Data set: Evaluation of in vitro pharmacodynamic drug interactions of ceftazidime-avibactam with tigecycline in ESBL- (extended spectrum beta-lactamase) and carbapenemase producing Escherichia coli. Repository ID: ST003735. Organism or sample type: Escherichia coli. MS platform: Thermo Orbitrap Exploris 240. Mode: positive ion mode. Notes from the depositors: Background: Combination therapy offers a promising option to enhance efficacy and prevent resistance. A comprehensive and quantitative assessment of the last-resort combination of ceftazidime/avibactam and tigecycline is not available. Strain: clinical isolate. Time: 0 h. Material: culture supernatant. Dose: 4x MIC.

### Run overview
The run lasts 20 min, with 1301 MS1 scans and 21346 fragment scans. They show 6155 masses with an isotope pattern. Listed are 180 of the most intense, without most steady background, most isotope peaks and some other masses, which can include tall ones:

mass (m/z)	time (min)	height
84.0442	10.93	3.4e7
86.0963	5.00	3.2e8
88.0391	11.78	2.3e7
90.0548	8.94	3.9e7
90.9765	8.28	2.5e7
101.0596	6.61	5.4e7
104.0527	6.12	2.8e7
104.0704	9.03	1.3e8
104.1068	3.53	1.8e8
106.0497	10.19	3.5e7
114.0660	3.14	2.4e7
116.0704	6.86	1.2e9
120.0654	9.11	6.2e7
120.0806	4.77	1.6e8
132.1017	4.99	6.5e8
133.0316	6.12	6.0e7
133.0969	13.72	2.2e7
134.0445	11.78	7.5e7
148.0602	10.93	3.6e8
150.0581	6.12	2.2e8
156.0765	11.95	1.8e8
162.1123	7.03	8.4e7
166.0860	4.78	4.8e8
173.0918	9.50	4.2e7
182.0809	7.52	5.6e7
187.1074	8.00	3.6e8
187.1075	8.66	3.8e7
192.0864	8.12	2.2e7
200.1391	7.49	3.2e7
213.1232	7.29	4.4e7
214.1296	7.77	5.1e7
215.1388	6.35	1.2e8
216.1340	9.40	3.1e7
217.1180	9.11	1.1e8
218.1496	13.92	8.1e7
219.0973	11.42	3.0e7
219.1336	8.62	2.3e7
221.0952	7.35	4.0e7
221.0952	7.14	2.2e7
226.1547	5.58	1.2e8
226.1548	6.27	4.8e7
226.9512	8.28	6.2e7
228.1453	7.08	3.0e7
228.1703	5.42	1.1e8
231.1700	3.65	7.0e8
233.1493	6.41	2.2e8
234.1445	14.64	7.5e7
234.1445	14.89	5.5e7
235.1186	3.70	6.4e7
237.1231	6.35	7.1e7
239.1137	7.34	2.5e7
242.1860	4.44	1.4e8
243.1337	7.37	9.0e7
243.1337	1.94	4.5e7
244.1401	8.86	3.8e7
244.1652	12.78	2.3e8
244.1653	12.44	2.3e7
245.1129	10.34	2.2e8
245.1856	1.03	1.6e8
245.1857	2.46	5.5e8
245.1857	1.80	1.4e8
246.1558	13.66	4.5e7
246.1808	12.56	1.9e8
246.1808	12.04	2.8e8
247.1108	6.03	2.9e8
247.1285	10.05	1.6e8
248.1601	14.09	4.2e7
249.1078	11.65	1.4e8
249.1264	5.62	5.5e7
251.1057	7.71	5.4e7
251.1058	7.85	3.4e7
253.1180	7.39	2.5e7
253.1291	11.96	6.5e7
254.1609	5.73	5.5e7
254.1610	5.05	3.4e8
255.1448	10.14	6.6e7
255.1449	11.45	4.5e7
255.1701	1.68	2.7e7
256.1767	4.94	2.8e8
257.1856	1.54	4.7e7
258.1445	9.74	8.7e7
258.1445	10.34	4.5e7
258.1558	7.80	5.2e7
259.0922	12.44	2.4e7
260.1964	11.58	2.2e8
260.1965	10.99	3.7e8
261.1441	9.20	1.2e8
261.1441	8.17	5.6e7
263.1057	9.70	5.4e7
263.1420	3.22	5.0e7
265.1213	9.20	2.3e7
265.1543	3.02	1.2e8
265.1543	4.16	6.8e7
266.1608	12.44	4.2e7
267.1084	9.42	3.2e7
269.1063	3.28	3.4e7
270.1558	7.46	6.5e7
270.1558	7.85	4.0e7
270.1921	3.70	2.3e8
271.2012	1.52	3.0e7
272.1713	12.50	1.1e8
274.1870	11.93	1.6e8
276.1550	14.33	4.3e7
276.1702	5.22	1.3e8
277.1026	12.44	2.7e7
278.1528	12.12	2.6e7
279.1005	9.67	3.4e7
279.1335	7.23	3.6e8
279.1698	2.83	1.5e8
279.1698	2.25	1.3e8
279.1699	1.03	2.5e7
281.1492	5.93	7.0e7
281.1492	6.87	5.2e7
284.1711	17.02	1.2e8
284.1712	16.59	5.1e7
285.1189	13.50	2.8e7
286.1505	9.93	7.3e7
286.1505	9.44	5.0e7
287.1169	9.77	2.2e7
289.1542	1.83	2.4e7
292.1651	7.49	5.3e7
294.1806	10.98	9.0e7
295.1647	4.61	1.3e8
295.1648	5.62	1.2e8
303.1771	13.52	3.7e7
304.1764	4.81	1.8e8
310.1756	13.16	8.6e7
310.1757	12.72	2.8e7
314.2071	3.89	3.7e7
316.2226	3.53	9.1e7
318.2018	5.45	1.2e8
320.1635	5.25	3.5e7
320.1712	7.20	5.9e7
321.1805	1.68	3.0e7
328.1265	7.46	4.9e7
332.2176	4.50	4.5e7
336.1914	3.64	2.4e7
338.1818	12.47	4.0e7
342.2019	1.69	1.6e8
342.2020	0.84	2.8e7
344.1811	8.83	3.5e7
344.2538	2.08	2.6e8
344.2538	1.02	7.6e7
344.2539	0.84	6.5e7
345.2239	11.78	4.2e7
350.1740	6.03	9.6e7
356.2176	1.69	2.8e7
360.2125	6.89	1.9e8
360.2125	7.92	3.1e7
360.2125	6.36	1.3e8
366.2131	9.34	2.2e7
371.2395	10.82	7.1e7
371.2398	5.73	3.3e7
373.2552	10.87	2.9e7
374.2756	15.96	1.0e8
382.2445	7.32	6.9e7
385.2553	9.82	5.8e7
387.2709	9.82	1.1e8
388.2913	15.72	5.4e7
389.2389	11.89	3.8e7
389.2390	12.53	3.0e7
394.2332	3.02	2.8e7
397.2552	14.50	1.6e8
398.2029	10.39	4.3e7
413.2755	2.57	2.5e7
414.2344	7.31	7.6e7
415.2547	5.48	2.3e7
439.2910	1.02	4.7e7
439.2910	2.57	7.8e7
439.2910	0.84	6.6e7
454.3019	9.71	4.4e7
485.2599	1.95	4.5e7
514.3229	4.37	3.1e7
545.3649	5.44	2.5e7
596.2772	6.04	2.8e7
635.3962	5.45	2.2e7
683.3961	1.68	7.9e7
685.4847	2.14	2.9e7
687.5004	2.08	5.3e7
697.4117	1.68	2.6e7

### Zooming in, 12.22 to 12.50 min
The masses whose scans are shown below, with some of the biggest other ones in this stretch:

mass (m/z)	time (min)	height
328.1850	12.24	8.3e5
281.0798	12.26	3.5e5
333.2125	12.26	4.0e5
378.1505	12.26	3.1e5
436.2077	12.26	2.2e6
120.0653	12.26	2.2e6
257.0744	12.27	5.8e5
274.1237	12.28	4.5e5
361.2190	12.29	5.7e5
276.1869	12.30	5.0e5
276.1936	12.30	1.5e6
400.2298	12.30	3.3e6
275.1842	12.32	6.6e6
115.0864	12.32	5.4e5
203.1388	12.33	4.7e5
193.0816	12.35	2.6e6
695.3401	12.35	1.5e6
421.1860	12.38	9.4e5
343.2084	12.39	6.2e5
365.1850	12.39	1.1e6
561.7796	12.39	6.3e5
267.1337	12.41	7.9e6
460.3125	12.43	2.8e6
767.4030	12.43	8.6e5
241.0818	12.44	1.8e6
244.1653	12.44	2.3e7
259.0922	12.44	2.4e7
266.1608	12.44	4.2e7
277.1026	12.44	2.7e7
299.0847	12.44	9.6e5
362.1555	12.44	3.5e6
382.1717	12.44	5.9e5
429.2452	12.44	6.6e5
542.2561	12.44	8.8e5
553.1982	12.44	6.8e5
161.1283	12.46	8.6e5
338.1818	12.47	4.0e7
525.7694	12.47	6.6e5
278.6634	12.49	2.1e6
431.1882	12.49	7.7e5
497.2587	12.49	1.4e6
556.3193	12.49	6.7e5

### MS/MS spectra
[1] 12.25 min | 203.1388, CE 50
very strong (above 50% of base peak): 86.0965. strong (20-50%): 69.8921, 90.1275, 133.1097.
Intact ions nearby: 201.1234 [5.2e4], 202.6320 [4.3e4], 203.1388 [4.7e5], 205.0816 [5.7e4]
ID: Likely formula C9H18N2O3 ([M+H]+, ion C9H19N2O3+).
Fragment ions:
  m/z 86.0965 C5H12N+
Structure candidates for C9H18N2O3 [M+H]+, most likely first:
  Leu-ala, CC(C)CC(N)C(=O)NC(C)C(=O)O (42%)
  Ala-Ile, CCC(C)C(NC(=O)C(C)N)C(=O)O (3%)
  not listed (55%)

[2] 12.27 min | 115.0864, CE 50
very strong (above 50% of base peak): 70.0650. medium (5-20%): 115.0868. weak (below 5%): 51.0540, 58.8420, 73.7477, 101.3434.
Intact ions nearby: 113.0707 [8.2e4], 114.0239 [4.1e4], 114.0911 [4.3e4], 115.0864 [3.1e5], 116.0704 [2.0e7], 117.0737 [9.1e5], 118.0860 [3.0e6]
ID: Likely formula C5H10N2O ([M+H]+, ion C5H11N2O+). A better scan would help confirm this.
Fragment ions:
  m/z 70.0650 C4H8N+ loss of CH3NO
  m/z 115.0868 C5H11N2O+ precursor
Structure candidates for C5H10N2O [M+H]+, most likely first:
  prolinamide, NC(=O)C1CCCN1 (29%)
  not listed (71%)

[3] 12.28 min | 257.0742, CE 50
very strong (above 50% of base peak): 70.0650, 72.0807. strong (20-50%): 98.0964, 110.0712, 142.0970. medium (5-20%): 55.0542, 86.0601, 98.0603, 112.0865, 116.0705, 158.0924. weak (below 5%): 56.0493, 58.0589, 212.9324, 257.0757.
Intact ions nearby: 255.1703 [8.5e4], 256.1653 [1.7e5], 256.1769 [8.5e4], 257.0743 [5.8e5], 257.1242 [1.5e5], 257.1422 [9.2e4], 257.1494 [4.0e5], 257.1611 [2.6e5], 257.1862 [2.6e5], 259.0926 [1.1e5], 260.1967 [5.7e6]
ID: Best ion formula, uncertain: C8H14N2NaO6+. Another ion of the same compound would help confirm this. The spectrum may be mixed.
Fragment ions:
  m/z 55.0542 C4H7+
  m/z 70.0650 C4H8N+
  m/z 72.0807 C4H10N+
  m/z 86.0601 C4H8NO+
  m/z 98.0603 C5H8NO+
  m/z 98.0964 C6H12N+
  m/z 116.0705 C5H10NO2+
  m/z 257.0757 C8H14N2NaO6+ precursor

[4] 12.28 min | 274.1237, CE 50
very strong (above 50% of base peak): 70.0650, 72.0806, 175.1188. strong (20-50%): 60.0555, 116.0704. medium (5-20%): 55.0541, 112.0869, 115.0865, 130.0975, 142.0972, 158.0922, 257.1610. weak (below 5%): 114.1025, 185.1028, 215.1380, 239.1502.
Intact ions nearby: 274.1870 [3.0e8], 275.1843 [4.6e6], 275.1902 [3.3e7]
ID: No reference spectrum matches. Formula: undetermined. Low-mass fragments fit 158.0922 C6H12N3O2+, 142.0972 C6H12N3O+, 130.0975 C5H12N3O+, 116.0704 C5H10NO2+, 115.0865 C5H11N2O+, 112.0869 C5H10N3+, 72.0806 C4H10N+, 70.0650 C4H8N+, 55.0541 C4H7+. The spectrum may be mixed.

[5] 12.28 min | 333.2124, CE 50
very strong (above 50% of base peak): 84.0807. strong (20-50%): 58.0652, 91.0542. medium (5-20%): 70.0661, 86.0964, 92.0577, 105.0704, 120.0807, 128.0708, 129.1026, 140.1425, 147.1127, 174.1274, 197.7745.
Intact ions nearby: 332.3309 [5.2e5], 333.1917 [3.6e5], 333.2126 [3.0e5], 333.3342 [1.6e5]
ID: Best ion formula, uncertain: C14H29N4O5+. Another ion of the same compound would help confirm this. The spectrum may be mixed.
Fragment ions:
  m/z 58.0652 C3H8N+
  m/z 84.0807 C5H10N+
  m/z 86.0964 C5H12N+
  m/z 91.0542 C7H7+
  m/z 105.0704 C8H9+
  m/z 120.0807 C8H10N+
  m/z 128.0708 C6H10NO2+
  m/z 129.1026 C6H13N2O+
  m/z 140.1425 C9H18N+
  m/z 147.1127 C6H15N2O2+
  m/z 174.1274 C12H16N+

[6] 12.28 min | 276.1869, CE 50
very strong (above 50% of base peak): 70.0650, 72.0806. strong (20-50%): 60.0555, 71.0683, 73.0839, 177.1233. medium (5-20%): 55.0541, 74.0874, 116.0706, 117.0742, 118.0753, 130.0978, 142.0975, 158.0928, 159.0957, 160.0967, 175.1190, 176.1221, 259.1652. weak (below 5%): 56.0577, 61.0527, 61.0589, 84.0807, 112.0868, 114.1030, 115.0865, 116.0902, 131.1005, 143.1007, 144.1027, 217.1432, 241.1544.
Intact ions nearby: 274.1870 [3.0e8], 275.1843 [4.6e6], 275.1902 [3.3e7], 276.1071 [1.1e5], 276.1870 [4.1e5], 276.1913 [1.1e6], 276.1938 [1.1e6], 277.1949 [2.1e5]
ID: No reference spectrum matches. Formula: undetermined. Low-mass fragments fit 142.0975 C6H12N3O+, 130.0978 C5H12N3O+, 72.0806 C4H10N+, 70.0650 C4H8N+, 55.0541 C4H7+. The spectrum may be mixed.

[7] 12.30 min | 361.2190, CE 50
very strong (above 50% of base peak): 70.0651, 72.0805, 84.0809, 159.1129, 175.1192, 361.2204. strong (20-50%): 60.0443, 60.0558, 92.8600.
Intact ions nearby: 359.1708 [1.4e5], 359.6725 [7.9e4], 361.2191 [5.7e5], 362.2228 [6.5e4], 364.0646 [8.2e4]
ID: Tentatively Ser-Val-Arg, CC(C)C(NC(=O)C(N)CO)C(=O)NC(CCCN=C(N)N)C(=O)O or a related isomer (C14H28N6O5, [M+H]+).
Fragment ions:
  m/z 60.0443 C2H6NO+
  m/z 70.0651 C4H8N+
  m/z 72.0805 C4H10N+
  m/z 84.0809 C5H10N+
  m/z 159.1129 C7H15N2O2+
  m/z 175.1192 C6H15N4O2+
  m/z 361.2204 C14H29N6O5+ precursor

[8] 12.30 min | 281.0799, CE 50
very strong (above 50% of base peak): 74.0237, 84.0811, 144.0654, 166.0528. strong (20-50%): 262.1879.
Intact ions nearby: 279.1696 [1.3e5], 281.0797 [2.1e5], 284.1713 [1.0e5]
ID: Best ion formula, uncertain: C9H17N2O6S+.
Fragment ions:
  m/z 74.0237 C2H4NO2+
  m/z 84.0811 C5H10N+
  m/z 144.0654 C6H10NO3+
  m/z 166.0528 C5H12NO3S+

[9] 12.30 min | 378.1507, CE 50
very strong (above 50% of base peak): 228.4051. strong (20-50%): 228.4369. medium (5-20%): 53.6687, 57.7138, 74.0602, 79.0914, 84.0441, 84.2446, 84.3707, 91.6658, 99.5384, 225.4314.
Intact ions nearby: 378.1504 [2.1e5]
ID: Composition C14H24N3O9+; not identified further. A better scan would help confirm this. Much of the strong signal is not assigned to this ion.

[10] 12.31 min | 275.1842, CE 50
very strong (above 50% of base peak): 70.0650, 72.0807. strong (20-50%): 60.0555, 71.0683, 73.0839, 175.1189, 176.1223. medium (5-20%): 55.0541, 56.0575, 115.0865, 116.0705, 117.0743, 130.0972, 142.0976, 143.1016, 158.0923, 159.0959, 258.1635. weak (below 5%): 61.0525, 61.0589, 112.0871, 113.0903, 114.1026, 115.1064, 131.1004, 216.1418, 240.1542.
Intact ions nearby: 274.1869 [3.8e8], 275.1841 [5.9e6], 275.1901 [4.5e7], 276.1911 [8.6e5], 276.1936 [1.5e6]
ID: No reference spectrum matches. Formula: undetermined. Low-mass fragments fit 158.0923 C6H12N3O2+, 142.0976 C6H12N3O+, 130.0972 C5H12N3O+, 115.0865 C5H11N2O+, 72.0807 C4H10N+, 70.0650 C4H8N+, 55.0541 C4H7+. The spectrum may be mixed.

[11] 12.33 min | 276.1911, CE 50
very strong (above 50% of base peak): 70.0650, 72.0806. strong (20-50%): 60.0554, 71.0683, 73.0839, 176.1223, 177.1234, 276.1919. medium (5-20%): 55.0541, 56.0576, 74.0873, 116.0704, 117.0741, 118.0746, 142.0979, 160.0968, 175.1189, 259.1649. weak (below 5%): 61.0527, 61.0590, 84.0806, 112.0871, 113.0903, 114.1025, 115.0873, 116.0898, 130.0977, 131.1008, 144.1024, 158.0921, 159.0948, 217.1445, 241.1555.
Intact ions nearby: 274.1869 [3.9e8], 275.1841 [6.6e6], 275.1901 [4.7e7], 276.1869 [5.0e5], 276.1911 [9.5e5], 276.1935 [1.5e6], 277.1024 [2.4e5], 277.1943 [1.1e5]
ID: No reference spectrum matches. Formula: undetermined. Low-mass fragments fit 160.0968 C7H14NO3+, 116.0704 C5H10NO2+, 72.0806 C4H10N+, 70.0650 C4H8N+, 55.0541 C4H7+. The spectrum may be mixed.

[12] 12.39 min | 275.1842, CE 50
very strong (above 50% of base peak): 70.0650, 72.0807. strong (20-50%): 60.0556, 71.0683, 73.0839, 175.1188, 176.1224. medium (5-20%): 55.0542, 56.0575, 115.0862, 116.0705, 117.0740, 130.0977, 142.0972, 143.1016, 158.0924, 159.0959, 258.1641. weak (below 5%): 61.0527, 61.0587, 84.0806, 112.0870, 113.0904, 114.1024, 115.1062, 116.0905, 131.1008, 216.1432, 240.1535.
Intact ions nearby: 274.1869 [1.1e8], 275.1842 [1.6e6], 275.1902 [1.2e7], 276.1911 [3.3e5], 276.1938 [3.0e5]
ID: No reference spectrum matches. Formula: undetermined. Low-mass fragments fit 158.0924 C6H12N3O2+, 142.0972 C6H12N3O+, 130.0977 C5H12N3O+, 115.0862 C5H11N2O+, 72.0807 C4H10N+, 70.0650 C4H8N+, 55.0542 C4H7+. The spectrum may be mixed.

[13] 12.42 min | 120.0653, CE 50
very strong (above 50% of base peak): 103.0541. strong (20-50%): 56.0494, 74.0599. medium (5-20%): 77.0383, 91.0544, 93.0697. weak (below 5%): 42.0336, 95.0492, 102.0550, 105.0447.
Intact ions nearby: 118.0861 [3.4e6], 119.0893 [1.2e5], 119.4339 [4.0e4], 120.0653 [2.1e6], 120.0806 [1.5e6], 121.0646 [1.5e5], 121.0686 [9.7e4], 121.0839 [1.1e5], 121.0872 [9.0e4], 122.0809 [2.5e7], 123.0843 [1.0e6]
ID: Composition C4H10NO3+; not identified further.

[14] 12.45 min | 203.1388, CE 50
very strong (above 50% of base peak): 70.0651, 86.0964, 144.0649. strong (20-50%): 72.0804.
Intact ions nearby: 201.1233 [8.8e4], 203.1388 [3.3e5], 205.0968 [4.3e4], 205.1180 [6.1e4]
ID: Likely formula C9H18N2O3 ([M+H]+, ion C9H19N2O3+).
Fragment ions:
  m/z 70.0651 C4H8N+
  m/z 72.0804 C4H10N+
  m/z 86.0964 C5H12N+
  m/z 144.0649 C6H10NO3+ loss of C3H9N
Structure candidates for C9H18N2O3 [M+H]+, most likely first:
  H-ile-ala-oh, CCC(C)C(N)C(=O)NC(C)C(=O)O (10%)
  not listed (90%)

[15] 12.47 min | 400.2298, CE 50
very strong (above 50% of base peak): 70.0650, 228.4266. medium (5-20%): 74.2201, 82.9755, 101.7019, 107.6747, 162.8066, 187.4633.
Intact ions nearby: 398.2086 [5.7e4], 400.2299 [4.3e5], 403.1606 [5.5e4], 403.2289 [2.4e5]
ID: Composition C16H30N7O5+; not identified further. A better scan would help confirm this. Much of the strong signal is not assigned to this ion.

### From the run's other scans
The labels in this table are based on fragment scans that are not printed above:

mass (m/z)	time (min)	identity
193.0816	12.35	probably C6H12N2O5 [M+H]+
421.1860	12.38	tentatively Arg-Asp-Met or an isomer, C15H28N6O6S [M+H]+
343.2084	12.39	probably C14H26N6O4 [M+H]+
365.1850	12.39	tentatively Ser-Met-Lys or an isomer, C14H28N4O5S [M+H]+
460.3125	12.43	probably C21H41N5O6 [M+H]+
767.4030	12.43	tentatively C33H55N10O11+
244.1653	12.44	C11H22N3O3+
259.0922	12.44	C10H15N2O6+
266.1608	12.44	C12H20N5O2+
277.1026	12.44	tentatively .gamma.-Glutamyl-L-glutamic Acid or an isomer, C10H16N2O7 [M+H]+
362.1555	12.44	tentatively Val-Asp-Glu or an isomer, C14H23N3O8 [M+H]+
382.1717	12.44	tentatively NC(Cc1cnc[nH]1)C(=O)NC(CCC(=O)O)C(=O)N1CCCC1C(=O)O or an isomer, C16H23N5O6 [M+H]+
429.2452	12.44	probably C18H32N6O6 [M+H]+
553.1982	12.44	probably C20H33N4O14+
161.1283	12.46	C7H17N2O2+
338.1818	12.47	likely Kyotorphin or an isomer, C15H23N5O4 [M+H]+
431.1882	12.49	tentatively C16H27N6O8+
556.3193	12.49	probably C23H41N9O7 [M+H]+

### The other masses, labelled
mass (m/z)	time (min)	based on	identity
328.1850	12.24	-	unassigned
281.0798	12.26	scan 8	tentatively C9H17N2O6S+
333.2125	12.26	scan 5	tentatively C14H29N4O5+ (the spectrum may be mixed)
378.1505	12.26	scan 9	probably C14H24N3O9+ (the spectrum may be mixed)
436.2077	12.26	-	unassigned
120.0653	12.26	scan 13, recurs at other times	probably C4H10NO3+ (perhaps background, or a peak's tail)
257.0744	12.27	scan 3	tentatively C8H14N2NaO6+ (the spectrum may be mixed)
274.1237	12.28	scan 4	unassigned
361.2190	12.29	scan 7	tentatively Ser-Val-Arg or an isomer, C14H28N6O5 [M+H]+
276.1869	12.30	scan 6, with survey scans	probably an isotope peak of 274.1869
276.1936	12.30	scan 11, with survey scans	probably an isotope peak of 274.1869
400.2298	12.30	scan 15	probably C16H30N7O5+ (the spectrum may be mixed)
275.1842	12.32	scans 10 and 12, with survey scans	probably an isotope peak of 274.1869
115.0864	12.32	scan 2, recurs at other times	probably C5H10N2O [M+H]+ (perhaps background, or a peak's tail)
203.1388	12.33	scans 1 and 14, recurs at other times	probably C9H18N2O3 [M+H]+ (perhaps background, or a peak's tail)
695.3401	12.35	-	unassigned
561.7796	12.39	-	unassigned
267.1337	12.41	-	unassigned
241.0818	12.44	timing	probably [M+H-2H2O]+ of the molecule that gives 277.1026 (tentatively .gamma.-Glutamyl-L-glutamic Acid or an isomer)
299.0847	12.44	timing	probably [M+Na]+ of the molecule that gives 277.1026 (tentatively .gamma.-Glutamyl-L-glutamic Acid or an isomer)
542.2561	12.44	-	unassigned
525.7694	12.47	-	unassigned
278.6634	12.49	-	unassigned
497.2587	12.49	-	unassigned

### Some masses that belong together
- At 12.44 min, 3 masses probably come from one molecule, tentatively .gamma.-Glutamyl-L-glutamic Acid or an isomer (C10H16N2O7): 277.1026 [M+H]+, 299.0847 [M+Na]+ and 241.0818 [M+H-2H2O]+.